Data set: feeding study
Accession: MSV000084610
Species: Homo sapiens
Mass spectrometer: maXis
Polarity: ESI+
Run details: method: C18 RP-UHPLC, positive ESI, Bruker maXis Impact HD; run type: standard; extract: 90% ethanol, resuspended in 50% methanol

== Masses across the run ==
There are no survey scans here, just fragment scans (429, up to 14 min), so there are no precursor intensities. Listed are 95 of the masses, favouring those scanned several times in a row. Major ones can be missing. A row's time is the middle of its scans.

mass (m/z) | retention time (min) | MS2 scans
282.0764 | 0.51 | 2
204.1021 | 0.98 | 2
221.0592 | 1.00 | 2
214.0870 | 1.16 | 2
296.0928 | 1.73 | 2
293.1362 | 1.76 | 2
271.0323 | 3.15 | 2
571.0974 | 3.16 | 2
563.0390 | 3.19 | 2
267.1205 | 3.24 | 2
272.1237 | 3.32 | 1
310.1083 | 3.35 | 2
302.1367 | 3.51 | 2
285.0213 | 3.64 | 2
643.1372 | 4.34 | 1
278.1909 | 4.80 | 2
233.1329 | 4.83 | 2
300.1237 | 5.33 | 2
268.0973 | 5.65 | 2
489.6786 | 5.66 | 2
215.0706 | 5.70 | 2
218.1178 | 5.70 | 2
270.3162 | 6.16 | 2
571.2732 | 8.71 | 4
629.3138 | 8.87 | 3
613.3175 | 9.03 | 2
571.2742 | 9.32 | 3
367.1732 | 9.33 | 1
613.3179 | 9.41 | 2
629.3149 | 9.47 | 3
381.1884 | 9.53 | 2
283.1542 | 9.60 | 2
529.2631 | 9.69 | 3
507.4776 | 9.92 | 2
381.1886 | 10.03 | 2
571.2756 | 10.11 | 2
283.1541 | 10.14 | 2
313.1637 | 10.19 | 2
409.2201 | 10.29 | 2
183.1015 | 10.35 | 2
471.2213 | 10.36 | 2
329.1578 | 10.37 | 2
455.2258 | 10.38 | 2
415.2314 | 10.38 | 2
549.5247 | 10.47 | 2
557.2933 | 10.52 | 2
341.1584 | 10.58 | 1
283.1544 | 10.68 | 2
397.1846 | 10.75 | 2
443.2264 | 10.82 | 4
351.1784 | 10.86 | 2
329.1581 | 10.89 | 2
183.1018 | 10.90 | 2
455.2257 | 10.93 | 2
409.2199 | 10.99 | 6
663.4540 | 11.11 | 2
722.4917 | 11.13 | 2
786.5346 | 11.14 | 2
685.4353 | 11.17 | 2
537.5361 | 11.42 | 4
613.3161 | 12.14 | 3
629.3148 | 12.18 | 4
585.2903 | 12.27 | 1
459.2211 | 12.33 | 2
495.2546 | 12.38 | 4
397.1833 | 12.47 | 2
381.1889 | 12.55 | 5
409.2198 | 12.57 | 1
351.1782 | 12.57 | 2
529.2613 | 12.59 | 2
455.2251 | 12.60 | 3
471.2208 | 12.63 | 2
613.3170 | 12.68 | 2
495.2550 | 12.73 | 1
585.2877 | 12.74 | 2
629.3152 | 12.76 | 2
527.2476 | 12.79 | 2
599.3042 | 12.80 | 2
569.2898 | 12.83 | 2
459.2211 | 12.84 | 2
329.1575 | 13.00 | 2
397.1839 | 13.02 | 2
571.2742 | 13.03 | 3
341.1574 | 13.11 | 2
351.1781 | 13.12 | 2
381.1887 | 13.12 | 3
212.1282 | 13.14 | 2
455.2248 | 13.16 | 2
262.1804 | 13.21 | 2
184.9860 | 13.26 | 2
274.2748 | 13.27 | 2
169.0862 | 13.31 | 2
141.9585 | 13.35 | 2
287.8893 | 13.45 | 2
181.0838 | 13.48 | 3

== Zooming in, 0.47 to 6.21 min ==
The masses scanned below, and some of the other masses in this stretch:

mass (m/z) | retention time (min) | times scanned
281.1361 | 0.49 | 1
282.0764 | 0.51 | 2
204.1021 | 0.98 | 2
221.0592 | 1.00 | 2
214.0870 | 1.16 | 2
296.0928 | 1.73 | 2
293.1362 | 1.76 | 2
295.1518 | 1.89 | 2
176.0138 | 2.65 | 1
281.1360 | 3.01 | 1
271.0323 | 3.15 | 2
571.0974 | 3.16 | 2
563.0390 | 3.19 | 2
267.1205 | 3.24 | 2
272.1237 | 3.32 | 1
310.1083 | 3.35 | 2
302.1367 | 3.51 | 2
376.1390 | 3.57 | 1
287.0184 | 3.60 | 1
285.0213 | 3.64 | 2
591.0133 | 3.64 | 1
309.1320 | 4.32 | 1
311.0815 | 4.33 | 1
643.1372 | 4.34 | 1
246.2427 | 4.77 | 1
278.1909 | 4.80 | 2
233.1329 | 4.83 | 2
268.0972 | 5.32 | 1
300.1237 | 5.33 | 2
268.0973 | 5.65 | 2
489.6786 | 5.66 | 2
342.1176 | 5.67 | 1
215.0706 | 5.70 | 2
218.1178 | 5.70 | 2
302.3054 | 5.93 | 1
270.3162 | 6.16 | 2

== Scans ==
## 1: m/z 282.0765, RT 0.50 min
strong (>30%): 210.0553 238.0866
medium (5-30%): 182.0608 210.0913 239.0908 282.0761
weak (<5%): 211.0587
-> Likely formula C16H11NO4 ([M+H]+, ion C16H12NO4+). Confidence 0.81.
Peak formulas, by exact mass: 282.0761 = C16H12NO4+ precursor | 238.0866 = C15H12NO2+ | 210.0913 = C14H12NO+ | 210.0553 = C13H8NO2+ | 182.0608 = C12H8NO+

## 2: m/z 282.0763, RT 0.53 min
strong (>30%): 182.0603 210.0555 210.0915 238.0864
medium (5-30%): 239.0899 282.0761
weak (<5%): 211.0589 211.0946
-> Likely formula C16H11NO4 ([M+H]+, ion C16H12NO4+). Confidence 0.81.
Peak formulas, by exact mass: 282.0761 = C16H12NO4+ precursor | 238.0864 = C15H12NO2+ | 210.0915 = C14H12NO+ | 210.0555 = C13H8NO2+ | 182.0603 = C12H8NO+

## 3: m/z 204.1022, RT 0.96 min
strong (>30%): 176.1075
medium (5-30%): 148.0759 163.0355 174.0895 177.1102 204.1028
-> Best ion formula, uncertain: C12H14NO2+. Confidence 0.50.
Candidates for C12H13NO2 [M+H]+, with the chance of each: 1-ethyl-5-hydroxy-2-methylindole-3-carbaldehyde, CCn1c(C)c(C=O)c2cc(O)ccc21 30% | other 70%
Peak formulas, by exact mass: 204.1028 = C12H14NO2+ precursor | 176.1075 = C11H14NO+ | 174.0895 = C11H12NO+ | 148.0759 = C9H10NO+

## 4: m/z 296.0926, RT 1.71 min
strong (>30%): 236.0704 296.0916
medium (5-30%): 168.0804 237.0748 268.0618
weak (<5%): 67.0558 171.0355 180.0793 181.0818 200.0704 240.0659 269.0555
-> Best ion formula, uncertain: C17H14NO4+. Confidence 0.70.
Peak formulas, by exact mass: 296.0916 = C17H14NO4+ precursor | 268.0618 = C15H10NO4+ | 240.0659 = C14H10NO3+ | 236.0704 = C15H10NO2+ | 200.0704 = C12H10NO2+ | 180.0793 = C13H10N+ | 168.0804 = C12H10N+ | 67.0558 = C5H7+

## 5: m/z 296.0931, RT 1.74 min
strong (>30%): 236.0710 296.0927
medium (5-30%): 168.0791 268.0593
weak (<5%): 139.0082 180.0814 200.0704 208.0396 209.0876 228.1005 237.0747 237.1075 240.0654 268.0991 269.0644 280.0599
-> Best ion formula, uncertain: C17H14NO4+. Confidence 0.70.
Peak formulas, by exact mass: 296.0927 = C17H14NO4+ precursor | 280.0599 = C16H10NO4+ | 268.0991 = C16H14NO3+ | 268.0593 = C15H10NO4+ | 240.0654 = C14H10NO3+ | 236.0710 = C15H10NO2+ | 200.0704 = C12H10NO2+ | 180.0814 = C13H10N+ | 168.0791 = C12H10N+

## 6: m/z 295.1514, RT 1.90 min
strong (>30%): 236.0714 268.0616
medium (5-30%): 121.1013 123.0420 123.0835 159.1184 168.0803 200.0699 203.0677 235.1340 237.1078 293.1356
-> Best ion formula, uncertain: C16H23O5+. This spectrum alone may not be enough to confirm it. Some main peaks are unassigned, so the spectrum may be mixed.

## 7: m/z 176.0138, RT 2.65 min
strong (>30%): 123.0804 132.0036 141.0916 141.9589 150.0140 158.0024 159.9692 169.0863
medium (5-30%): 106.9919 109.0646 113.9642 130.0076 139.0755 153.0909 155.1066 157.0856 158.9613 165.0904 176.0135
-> Precursor loses H2O to 158.0024, CH2O2 to 130.0076. Formula: undetermined. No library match.

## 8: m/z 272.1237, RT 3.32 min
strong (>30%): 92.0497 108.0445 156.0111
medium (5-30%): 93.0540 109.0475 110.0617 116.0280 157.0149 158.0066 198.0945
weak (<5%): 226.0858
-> Small ions: 110.0617 C6H8NO+, 92.0497 C6H6N+. Formula: undetermined. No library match.

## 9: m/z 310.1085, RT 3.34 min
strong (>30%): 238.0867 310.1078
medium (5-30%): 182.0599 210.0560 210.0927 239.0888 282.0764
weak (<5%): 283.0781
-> Best ion formula, uncertain: C18H16NO4+. Confidence 0.58.
Peak formulas, by exact mass: 310.1078 = C18H16NO4+ precursor | 282.0764 = C16H12NO4+ | 238.0867 = C15H12NO2+ | 210.0927 = C14H12NO+ | 210.0560 = C13H8NO2+ | 182.0599 = C12H8NO+

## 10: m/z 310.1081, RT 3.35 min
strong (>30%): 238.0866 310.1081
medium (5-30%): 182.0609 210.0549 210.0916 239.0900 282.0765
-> Best ion formula, uncertain: C18H16NO4+. Confidence 0.58.
Peak formulas, by exact mass: 310.1081 = C18H16NO4+ precursor | 282.0765 = C16H12NO4+ | 238.0866 = C15H12NO2+ | 210.0916 = C14H12NO+ | 210.0549 = C13H8NO2+ | 182.0609 = C12H8NO+

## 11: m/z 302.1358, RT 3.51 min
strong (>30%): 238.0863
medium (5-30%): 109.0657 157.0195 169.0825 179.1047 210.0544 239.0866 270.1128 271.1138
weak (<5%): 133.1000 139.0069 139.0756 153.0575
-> Best ion formula, uncertain: C17H20NO4+. Confidence 0.51.
Peak formulas, by exact mass: 270.1128 = C16H16NO3+ | 238.0863 = C15H12NO2+ | 139.0756 = C8H11O2+ | 133.1000 = C10H13+ | 109.0657 = C7H9O+

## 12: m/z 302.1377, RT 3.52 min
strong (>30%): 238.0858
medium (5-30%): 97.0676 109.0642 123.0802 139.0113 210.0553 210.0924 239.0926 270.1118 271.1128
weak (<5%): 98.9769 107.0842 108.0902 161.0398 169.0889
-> Best ion formula, uncertain: C17H20NO4+. Confidence 0.51.
Peak formulas, by exact mass: 270.1118 = C16H16NO3+ | 238.0858 = C15H12NO2+ | 210.0924 = C14H12NO+ | 109.0642 = C7H9O+ | 107.0842 = C8H11+

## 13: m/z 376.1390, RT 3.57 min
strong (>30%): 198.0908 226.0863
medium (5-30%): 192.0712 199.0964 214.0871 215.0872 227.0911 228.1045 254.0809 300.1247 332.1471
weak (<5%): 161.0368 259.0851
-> Likely formula C19H21NO7 ([M+H]+, ion C19H22NO7+). Confidence 0.89.
Peak formulas, by exact mass: 332.1471 = C18H22NO5+ | 300.1247 = C17H18NO4+ | 254.0809 = C15H12NO3+ | 226.0863 = C14H12NO2+ | 215.0872 = C17H11+ | 214.0871 = C13H12NO2+ | 198.0908 = C13H12NO+

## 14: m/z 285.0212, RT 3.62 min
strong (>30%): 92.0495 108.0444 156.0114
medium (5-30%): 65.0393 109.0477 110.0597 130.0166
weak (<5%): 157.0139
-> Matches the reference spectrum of Sulfachloropyridazine. Formula C10H9ClN4O2S, ion [M+H]+, structure Nc1ccc(S(=O)(=O)Nc2ccc(Cl)nn2)cc1. Stereochemistry is not determined. Compound class: Benzenoids > Benzene and substituted derivatives.
Peak formulas, by exact mass: 156.0114 = C6H6NO2S+ from *S(=O)(=O)c1ccc(N)cc1 | 130.0166 = C4H5ClN3+ from *Nc1ccc(Cl)nn1 | 110.0597 = C6H8NO+ | 108.0444 = C6H6NO+ | 92.0495 = C6H6N+ from *c1ccc(N)cc1 | 65.0393 = C5H5+

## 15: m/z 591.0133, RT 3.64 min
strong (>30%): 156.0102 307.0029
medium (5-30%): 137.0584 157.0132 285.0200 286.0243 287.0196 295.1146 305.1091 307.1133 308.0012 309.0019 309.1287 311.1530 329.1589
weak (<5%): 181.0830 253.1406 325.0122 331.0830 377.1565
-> Elutes with scan 14, and together they fit one molecule, C10H9ClN4O2S, as [M+H]+ there and [2M+Na]+ here. The ion is then C20H18Cl2N8NaO4S2+.

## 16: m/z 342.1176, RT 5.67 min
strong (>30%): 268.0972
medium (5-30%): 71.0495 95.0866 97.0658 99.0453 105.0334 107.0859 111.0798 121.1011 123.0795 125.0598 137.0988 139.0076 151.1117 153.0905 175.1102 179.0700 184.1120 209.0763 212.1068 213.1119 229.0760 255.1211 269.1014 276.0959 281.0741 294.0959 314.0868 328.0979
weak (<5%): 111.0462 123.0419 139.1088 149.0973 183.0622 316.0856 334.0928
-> Small ions: 107.0859 C8H11+, 95.0866 C7H11+. Formula: undetermined. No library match.

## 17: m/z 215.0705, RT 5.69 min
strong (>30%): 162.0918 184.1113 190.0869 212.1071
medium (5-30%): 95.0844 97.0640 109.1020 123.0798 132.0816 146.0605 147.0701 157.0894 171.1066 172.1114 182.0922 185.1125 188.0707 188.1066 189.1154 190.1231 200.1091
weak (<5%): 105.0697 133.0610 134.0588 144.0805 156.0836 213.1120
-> Likely calcium adduct ion: CaC8H14N3Na+. Confidence 0.51.

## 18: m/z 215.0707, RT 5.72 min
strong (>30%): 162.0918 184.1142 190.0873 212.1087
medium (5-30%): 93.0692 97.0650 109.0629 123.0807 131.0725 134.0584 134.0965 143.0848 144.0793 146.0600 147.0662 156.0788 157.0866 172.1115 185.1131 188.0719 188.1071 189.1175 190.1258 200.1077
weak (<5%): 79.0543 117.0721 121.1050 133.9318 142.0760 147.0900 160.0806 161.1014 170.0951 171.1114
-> Likely calcium adduct ion: CaC8H14N3Na+. Confidence 0.51.

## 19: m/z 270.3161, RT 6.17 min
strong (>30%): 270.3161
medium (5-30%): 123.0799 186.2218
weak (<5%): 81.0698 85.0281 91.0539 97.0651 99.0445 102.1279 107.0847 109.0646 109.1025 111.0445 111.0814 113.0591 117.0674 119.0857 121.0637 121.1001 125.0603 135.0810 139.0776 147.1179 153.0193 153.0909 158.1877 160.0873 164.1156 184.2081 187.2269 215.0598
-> The ion is C18H40N+.

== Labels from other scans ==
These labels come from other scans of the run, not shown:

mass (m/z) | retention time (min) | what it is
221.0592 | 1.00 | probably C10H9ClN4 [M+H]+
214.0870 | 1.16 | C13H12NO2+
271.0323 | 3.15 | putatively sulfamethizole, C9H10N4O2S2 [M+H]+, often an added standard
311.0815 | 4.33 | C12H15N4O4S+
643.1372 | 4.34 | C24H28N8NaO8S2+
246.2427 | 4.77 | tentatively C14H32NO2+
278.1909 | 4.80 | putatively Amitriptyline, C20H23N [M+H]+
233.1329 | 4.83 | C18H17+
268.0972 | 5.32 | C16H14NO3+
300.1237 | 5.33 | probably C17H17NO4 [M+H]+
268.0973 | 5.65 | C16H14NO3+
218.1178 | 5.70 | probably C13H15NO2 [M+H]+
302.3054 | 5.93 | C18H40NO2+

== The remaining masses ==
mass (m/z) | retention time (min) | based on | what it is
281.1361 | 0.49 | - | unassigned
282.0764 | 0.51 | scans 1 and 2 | probably C16H11NO4 [M+H]+
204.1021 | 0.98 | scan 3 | tentatively C12H14NO2+
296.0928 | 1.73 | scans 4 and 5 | tentatively C17H14NO4+
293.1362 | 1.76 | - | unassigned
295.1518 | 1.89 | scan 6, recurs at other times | tentatively C16H23O5+ (the spectrum may be mixed) (perhaps background, or a peak's tail)
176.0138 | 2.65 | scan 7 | unassigned
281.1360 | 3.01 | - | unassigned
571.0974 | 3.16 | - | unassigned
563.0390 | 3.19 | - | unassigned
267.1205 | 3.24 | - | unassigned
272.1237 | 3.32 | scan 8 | unassigned
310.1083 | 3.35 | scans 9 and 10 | tentatively C18H16NO4+
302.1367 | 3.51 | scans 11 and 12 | tentatively C17H20NO4+
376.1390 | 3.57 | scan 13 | probably C19H21NO7 [M+H]+
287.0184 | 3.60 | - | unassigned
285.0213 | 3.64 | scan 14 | putatively Sulfachloropyridazine, C10H9ClN4O2S [M+H]+, often an added standard
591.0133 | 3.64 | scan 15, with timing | probably [2M+Na]+ of the molecule that gives 285.0213 (putatively Sulfachloropyridazine), often an added standard
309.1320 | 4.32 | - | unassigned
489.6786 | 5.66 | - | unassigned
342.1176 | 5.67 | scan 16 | unassigned
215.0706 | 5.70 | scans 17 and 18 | probably a calcium adduct ion
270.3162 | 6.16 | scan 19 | probably C18H40N+

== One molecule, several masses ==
- At 3.64 min, 2 masses probably come from one molecule, putatively Sulfachloropyridazine (C10H9ClN4O2S), often an added standard: 285.0213 [M+H]+ and 591.0133 [2M+Na]+.